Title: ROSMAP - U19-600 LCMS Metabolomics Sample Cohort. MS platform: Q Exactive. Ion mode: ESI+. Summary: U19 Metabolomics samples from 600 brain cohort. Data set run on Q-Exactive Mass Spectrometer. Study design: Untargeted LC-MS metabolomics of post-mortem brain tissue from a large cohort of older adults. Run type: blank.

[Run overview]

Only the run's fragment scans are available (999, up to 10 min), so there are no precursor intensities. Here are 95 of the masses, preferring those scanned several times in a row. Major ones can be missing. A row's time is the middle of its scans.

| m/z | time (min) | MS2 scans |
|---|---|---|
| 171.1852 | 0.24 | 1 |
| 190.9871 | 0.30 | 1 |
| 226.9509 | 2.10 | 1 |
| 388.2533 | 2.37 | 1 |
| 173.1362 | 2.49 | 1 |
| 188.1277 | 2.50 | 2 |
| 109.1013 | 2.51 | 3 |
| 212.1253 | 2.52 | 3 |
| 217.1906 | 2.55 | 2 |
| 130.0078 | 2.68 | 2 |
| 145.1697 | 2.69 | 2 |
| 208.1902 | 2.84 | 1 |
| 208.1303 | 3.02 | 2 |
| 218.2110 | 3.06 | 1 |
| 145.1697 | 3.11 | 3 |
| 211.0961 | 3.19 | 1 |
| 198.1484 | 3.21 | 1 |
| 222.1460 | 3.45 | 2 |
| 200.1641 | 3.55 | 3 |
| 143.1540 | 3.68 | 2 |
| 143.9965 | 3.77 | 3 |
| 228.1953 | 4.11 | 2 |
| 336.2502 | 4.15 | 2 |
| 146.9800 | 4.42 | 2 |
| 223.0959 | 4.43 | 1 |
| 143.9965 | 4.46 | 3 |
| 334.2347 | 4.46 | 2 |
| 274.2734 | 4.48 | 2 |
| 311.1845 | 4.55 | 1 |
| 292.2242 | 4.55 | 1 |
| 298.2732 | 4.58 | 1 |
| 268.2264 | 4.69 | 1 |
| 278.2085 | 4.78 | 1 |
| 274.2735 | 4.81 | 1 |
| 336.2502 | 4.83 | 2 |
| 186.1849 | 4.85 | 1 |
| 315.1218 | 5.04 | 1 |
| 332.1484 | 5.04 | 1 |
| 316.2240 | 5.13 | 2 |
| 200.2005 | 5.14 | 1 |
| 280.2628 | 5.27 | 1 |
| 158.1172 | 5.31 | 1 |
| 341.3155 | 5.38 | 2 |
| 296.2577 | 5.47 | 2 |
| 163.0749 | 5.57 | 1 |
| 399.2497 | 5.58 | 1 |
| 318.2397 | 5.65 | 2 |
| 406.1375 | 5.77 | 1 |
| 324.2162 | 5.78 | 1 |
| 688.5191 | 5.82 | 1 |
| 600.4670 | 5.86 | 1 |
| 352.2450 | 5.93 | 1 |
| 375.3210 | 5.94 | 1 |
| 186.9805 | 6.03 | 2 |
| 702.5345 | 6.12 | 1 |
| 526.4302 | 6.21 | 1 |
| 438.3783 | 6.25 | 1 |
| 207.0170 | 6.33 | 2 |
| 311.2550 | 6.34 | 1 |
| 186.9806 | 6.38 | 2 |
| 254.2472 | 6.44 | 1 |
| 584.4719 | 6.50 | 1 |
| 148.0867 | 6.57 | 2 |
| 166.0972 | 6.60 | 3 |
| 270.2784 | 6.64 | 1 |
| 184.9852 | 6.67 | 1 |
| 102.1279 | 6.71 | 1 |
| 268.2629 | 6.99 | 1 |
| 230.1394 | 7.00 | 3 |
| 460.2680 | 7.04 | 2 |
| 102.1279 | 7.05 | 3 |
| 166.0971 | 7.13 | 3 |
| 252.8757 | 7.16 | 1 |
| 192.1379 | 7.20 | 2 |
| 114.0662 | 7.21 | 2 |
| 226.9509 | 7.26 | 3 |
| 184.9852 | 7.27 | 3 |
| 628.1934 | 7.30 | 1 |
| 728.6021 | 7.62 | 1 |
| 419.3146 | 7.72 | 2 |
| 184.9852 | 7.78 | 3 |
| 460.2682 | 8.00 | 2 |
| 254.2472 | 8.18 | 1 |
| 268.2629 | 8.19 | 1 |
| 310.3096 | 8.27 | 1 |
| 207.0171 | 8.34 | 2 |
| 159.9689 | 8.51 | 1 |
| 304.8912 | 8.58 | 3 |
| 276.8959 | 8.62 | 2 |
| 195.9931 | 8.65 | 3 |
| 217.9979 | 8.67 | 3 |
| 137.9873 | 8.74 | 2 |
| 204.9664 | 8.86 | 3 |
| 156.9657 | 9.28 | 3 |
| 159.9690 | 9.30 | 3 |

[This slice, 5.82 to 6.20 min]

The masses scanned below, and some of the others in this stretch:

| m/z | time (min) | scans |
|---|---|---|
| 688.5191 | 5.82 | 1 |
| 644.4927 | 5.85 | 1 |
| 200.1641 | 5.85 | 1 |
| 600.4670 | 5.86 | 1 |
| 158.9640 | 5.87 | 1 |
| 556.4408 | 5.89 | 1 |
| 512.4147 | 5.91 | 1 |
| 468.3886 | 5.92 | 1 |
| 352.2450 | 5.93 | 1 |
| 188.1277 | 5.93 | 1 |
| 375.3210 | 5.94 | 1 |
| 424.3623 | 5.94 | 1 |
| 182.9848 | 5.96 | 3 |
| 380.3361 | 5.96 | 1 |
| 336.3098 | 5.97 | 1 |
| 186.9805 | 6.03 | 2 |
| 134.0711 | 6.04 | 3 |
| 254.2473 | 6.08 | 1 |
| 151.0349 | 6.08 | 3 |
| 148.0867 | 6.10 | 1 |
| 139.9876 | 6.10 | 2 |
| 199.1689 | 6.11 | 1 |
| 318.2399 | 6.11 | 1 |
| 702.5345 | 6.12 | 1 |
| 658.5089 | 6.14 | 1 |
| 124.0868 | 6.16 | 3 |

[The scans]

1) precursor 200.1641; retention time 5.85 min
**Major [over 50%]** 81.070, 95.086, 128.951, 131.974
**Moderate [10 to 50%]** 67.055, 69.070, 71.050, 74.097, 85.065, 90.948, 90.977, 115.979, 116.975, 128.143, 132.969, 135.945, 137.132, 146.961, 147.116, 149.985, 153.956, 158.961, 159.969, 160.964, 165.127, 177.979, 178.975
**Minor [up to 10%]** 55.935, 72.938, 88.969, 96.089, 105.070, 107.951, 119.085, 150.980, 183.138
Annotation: Ion formula probably C11H22NO2+. A better scan would help confirm this. Much of the strong signal is not assigned to this ion.

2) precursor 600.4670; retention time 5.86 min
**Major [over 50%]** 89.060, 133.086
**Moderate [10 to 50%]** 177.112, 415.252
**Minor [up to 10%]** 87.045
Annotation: [M+NH4]+ of C30H62O10; probably Polidocanol, CCCCCCCCCCCCOCCOCCOCCOCCOCCOCCOCCOCCOCCO or a near isomer. Confidence 0.85. Likely class: Organooxygen compounds.
Fragment ions: m/z 87.045 C4H7O2+; m/z 89.060 C4H9O2+; m/z 133.086 C6H13O3+; m/z 177.112 C8H17O4+; m/z 415.252 C18H39O10+

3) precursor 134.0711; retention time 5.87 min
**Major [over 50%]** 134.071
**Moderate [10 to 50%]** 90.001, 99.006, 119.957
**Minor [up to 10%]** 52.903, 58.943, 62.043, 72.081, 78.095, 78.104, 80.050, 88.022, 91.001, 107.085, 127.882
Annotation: Ion formula probably C7H8N3+. A better scan would help confirm this.

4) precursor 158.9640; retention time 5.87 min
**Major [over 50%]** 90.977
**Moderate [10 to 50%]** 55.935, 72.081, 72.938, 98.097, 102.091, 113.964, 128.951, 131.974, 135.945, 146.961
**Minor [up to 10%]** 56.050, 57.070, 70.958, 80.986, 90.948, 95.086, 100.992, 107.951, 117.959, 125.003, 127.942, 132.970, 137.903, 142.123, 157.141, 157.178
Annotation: Likely salt cluster ion. Confidence 0.80.

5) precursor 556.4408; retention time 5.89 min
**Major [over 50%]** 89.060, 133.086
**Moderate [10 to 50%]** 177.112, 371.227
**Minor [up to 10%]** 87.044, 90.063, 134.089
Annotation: [M+NH4]+ of C28H58O9; probably Octaethylene glycol monododecyl ether, CCCCCCCCCCCCOCCOCCOCCOCCOCCOCCOCCOCCO or a near isomer. Confidence 0.73. Likely class: Organooxygen compounds.
Fragment ions: m/z 87.044 C4H7O2+; m/z 89.060 C4H9O2+; m/z 133.086 C6H13O3+; m/z 177.112 C8H17O4+; m/z 371.227 C16H35O9+

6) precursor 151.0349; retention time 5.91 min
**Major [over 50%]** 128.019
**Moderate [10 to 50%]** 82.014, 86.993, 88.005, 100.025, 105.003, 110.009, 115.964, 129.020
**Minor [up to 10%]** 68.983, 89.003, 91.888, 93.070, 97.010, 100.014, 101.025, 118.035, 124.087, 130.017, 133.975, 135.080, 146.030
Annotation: Probably not a sample metabolite as such: magnesium adduct ion, MgC5H7N2O2+. A better scan would help confirm this. Confidence 0.77.

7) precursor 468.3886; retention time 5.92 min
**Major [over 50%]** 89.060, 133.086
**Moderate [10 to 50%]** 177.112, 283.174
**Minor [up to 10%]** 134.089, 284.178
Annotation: Ion C24H54NO7+, likely [M+NH4]+ of C24H50O7; structure open. Confidence 0.89. Likely class: Organooxygen compounds.
Possible structures for C24H50O7 [M+NH4]+ (probability): Hexaethylene glycol monododecyl ether, CCCCCCCCCCCCOCCOCCOCCOCCOCCOCCO, p=0.15; CCCCCCCCCCC(C)OCCOCCOCCOCCOCCOCCO (in silico), p=0.05; CCCCCCCC(CCCC)OCCOCCOCCOCCOCCOCCO, p=0.04; other, p=0.76
Fragment ions: m/z 283.174 C12H27O7+

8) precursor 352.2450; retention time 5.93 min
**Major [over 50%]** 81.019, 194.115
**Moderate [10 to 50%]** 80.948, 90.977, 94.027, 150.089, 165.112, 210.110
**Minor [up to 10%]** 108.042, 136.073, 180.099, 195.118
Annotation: Ion C18H35NNaO4+, likely [M+Na]+ of C18H35NO4; structure open. Confidence 0.77.
Possible structures for C18H35NO4 [M+Na]+ (probability): CCCCCCCCC1OOC(CCCCCCCC(N)=O)O1 (in silico), p=0.19; other, p=0.81
Fragment ions: m/z 94.027 C3H5NNaO+; m/z 108.042 C4H7NNaO+; m/z 136.073 C6H11NNaO+; m/z 150.089 C7H13NNaO+; m/z 165.112 C7H17O4+; m/z 180.099 C8H15NNaO2+; m/z 194.115 C9H17NNaO2+; m/z 210.110 C9H17NNaO3+

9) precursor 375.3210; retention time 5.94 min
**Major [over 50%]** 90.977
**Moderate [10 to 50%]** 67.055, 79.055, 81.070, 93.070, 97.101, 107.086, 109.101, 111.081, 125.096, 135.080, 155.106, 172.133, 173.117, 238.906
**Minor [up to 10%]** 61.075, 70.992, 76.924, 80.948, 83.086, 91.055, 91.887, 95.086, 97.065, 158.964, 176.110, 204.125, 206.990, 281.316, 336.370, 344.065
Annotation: No formula scored well. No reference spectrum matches.

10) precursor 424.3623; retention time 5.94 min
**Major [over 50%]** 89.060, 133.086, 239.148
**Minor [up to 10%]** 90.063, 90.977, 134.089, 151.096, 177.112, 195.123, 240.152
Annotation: [M+NH4]+ of C22H46O6; probably Laureth-5, CCCCCCCCCCCCOCCOCCOCCOCCOCCO or a near isomer. Confidence 0.78. Likely class: Organooxygen compounds.
Possible structures for C22H46O6 [M+NH4]+ (probability): Laureth-5, CCCCCCCCCCCCOCCOCCOCCOCCOCCO, p=0.49; CCCCCCCCCCC(C)OCCOCCOCCOCCOCCO, p=0.17; CCCCCCCCCC(CC)OCCOCCOCCOCCOCCO, p=0.09; CCCCCCCC(CCCC)OCCOCCOCCOCCOCCO, p=0.04; other, p=0.21
Fragment ions: m/z 151.096 C6H15O4+; m/z 195.123 C8H19O5+; m/z 239.148 C10H23O6+

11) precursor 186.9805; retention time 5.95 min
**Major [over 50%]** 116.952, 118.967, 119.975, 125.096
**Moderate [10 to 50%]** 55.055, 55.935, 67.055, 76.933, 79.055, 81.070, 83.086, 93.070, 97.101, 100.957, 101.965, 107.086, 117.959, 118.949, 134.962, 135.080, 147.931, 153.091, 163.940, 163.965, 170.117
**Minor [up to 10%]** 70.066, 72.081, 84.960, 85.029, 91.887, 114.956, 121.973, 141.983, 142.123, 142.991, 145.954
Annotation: Likely inorganic or metal-containing ion. Confidence 0.80.

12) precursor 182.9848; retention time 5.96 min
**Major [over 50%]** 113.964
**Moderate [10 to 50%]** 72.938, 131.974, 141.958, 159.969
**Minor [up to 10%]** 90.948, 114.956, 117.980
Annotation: Likely inorganic or metal-containing ion. Confidence 0.80.

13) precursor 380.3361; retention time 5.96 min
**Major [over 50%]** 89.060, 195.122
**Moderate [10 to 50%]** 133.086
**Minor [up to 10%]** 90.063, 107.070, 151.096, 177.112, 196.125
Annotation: Tentatively 3,6,9,12-Tetraoxatetracosan-1-ol, CCCCCCCCCCCCOCCOCCOCCOCCO or a related isomer (C20H42O5, [M+NH4]+). Confidence 0.69. Likely class: Organooxygen compounds.
Fragment ions: m/z 107.070 C4H11O3+; m/z 151.096 C6H15O4+; m/z 195.122 C8H19O5+

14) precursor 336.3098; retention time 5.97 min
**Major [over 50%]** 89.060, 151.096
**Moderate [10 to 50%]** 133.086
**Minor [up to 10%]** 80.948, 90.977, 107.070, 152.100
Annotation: [M+NH4]+ of C18H38O4; probably Triethylene Glycol Monododecyl Ether, CCCCCCCCCCCCOCCOCCOCCO or a near isomer. Confidence 0.78. Likely class: Organooxygen compounds.
Fragment ions: m/z 107.070 C4H11O3+; m/z 151.096 C6H15O4+

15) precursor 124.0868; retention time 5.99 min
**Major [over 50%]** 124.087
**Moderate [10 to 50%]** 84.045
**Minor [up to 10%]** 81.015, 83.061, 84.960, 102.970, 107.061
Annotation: Ion formula probably C6H10N3+.

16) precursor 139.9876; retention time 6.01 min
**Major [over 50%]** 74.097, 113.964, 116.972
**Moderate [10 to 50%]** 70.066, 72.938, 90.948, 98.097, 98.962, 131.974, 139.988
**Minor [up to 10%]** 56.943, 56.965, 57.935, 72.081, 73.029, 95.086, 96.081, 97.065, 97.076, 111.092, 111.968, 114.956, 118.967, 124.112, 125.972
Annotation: Likely inorganic or metal-containing ion. A better scan would help confirm this. Confidence 0.78.

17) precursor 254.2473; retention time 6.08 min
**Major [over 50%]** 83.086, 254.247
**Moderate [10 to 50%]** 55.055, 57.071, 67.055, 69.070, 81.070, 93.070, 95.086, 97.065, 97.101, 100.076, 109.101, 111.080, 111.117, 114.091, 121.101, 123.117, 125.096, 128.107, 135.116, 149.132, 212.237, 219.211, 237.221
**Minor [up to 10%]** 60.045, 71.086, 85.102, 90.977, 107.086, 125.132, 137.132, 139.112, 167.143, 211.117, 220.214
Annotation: Ion C16H32NO+, likely [M+H]+ of C16H31NO; structure open. Confidence 0.74. Likely class: Fatty Acyls.
Fragment ions: m/z 55.055 C4H7+; m/z 57.071 C4H9+; m/z 60.045 C2H6NO+; m/z 67.055 C5H7+; m/z 69.070 C5H9+; m/z 71.086 C5H11+; m/z 81.070 C6H9+; m/z 83.086 C6H11+; m/z 85.102 C6H13+; m/z 93.070 C7H9+; m/z 95.086 C7H11+; m/z 97.065 C6H9O+; m/z 97.101 C7H13+; m/z 100.076 C5H10NO+; m/z 107.086 C8H11+; m/z 109.101 C8H13+; m/z 111.080 C7H11O+; m/z 111.117 C8H15+; m/z 114.091 C6H12NO+; m/z 121.101 C9H13+; m/z 123.117 C9H15+; m/z 125.096 C8H13O+; m/z 125.132 C9H17+; m/z 128.107 C7H14NO+; m/z 135.116 C10H15+; m/z 137.132 C10H17+; m/z 139.112 C9H15O+; m/z 167.143 C11H19O+; m/z 212.237 C14H30N+; m/z 219.211 C16H27+; m/z 237.221 C16H29O+; m/z 254.247 precursor

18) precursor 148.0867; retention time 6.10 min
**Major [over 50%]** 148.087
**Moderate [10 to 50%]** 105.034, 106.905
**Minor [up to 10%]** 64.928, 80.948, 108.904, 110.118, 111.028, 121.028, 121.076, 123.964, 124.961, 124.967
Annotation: The ion is C8H10N3+. A better scan would help confirm this.

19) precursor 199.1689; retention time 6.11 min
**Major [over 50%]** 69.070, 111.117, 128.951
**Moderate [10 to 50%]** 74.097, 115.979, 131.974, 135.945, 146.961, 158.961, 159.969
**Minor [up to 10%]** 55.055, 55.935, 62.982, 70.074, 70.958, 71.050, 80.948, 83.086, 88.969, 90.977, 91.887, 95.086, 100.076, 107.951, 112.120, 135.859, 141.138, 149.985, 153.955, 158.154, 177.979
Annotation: Ion C12H23O2+, likely [M+H]+ of C12H22O2; structure open. Much of the strong signal is not assigned to this ion.

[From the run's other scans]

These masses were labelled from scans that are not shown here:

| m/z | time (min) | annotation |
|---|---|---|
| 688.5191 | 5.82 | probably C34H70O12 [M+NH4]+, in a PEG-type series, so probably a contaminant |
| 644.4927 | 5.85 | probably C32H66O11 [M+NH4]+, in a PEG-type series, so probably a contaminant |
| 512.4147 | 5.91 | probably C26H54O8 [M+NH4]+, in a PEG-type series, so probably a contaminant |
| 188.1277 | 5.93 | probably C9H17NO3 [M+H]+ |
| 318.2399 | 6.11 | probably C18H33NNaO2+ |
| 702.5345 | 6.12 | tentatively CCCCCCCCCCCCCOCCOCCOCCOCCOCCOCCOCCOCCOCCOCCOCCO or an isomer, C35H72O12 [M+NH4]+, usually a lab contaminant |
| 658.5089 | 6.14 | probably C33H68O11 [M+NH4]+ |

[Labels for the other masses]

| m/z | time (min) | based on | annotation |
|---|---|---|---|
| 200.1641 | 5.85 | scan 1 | tentatively C11H22NO2+ (the spectrum may be mixed) |
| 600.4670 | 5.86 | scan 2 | likely Polidocanol or an isomer, C30H62O10 [M+NH4]+, usually a lab contaminant |
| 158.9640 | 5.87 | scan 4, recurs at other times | probably a salt cluster ion (perhaps background, or a peak's tail) |
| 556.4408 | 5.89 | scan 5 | likely Octaethylene glycol monododecyl ether or an isomer, C28H58O9 [M+NH4]+, usually a lab contaminant |
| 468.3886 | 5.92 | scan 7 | probably C24H50O7 [M+NH4]+, in a PEG-type series, so probably a contaminant |
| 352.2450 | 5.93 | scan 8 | probably C18H35NO4 [M+Na]+ |
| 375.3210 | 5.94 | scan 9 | unlabelled |
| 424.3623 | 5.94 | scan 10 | likely Laureth-5 or an isomer, C22H46O6 [M+NH4]+, usually a lab contaminant |
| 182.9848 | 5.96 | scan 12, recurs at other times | probably an inorganic or metal-containing ion (perhaps background, or a peak's tail) |
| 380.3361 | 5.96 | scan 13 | tentatively 3,6,9,12-Tetraoxatetracosan-1-ol or an isomer, C20H42O5 [M+NH4]+, usually a lab contaminant |
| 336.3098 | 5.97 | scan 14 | likely Triethylene Glycol Monododecyl Ether or an isomer, C18H38O4 [M+NH4]+, usually a lab contaminant |
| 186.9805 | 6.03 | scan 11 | probably an inorganic or metal-containing ion |
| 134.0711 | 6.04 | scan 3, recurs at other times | tentatively C7H8N3+ (perhaps background, or a peak's tail) |
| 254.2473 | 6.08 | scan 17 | probably C16H31NO [M+H]+ |
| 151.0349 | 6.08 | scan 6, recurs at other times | probably a magnesium adduct ion (perhaps background, or a peak's tail) |
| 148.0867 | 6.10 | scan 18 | probably C8H10N3+ |
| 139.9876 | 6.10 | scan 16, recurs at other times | probably an inorganic or metal-containing ion (perhaps background, or a peak's tail) |
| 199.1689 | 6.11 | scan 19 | probably C12H22O2 [M+H]+ (the spectrum may be mixed) |
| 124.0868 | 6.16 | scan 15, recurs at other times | tentatively C6H10N3+ (perhaps background, or a peak's tail) |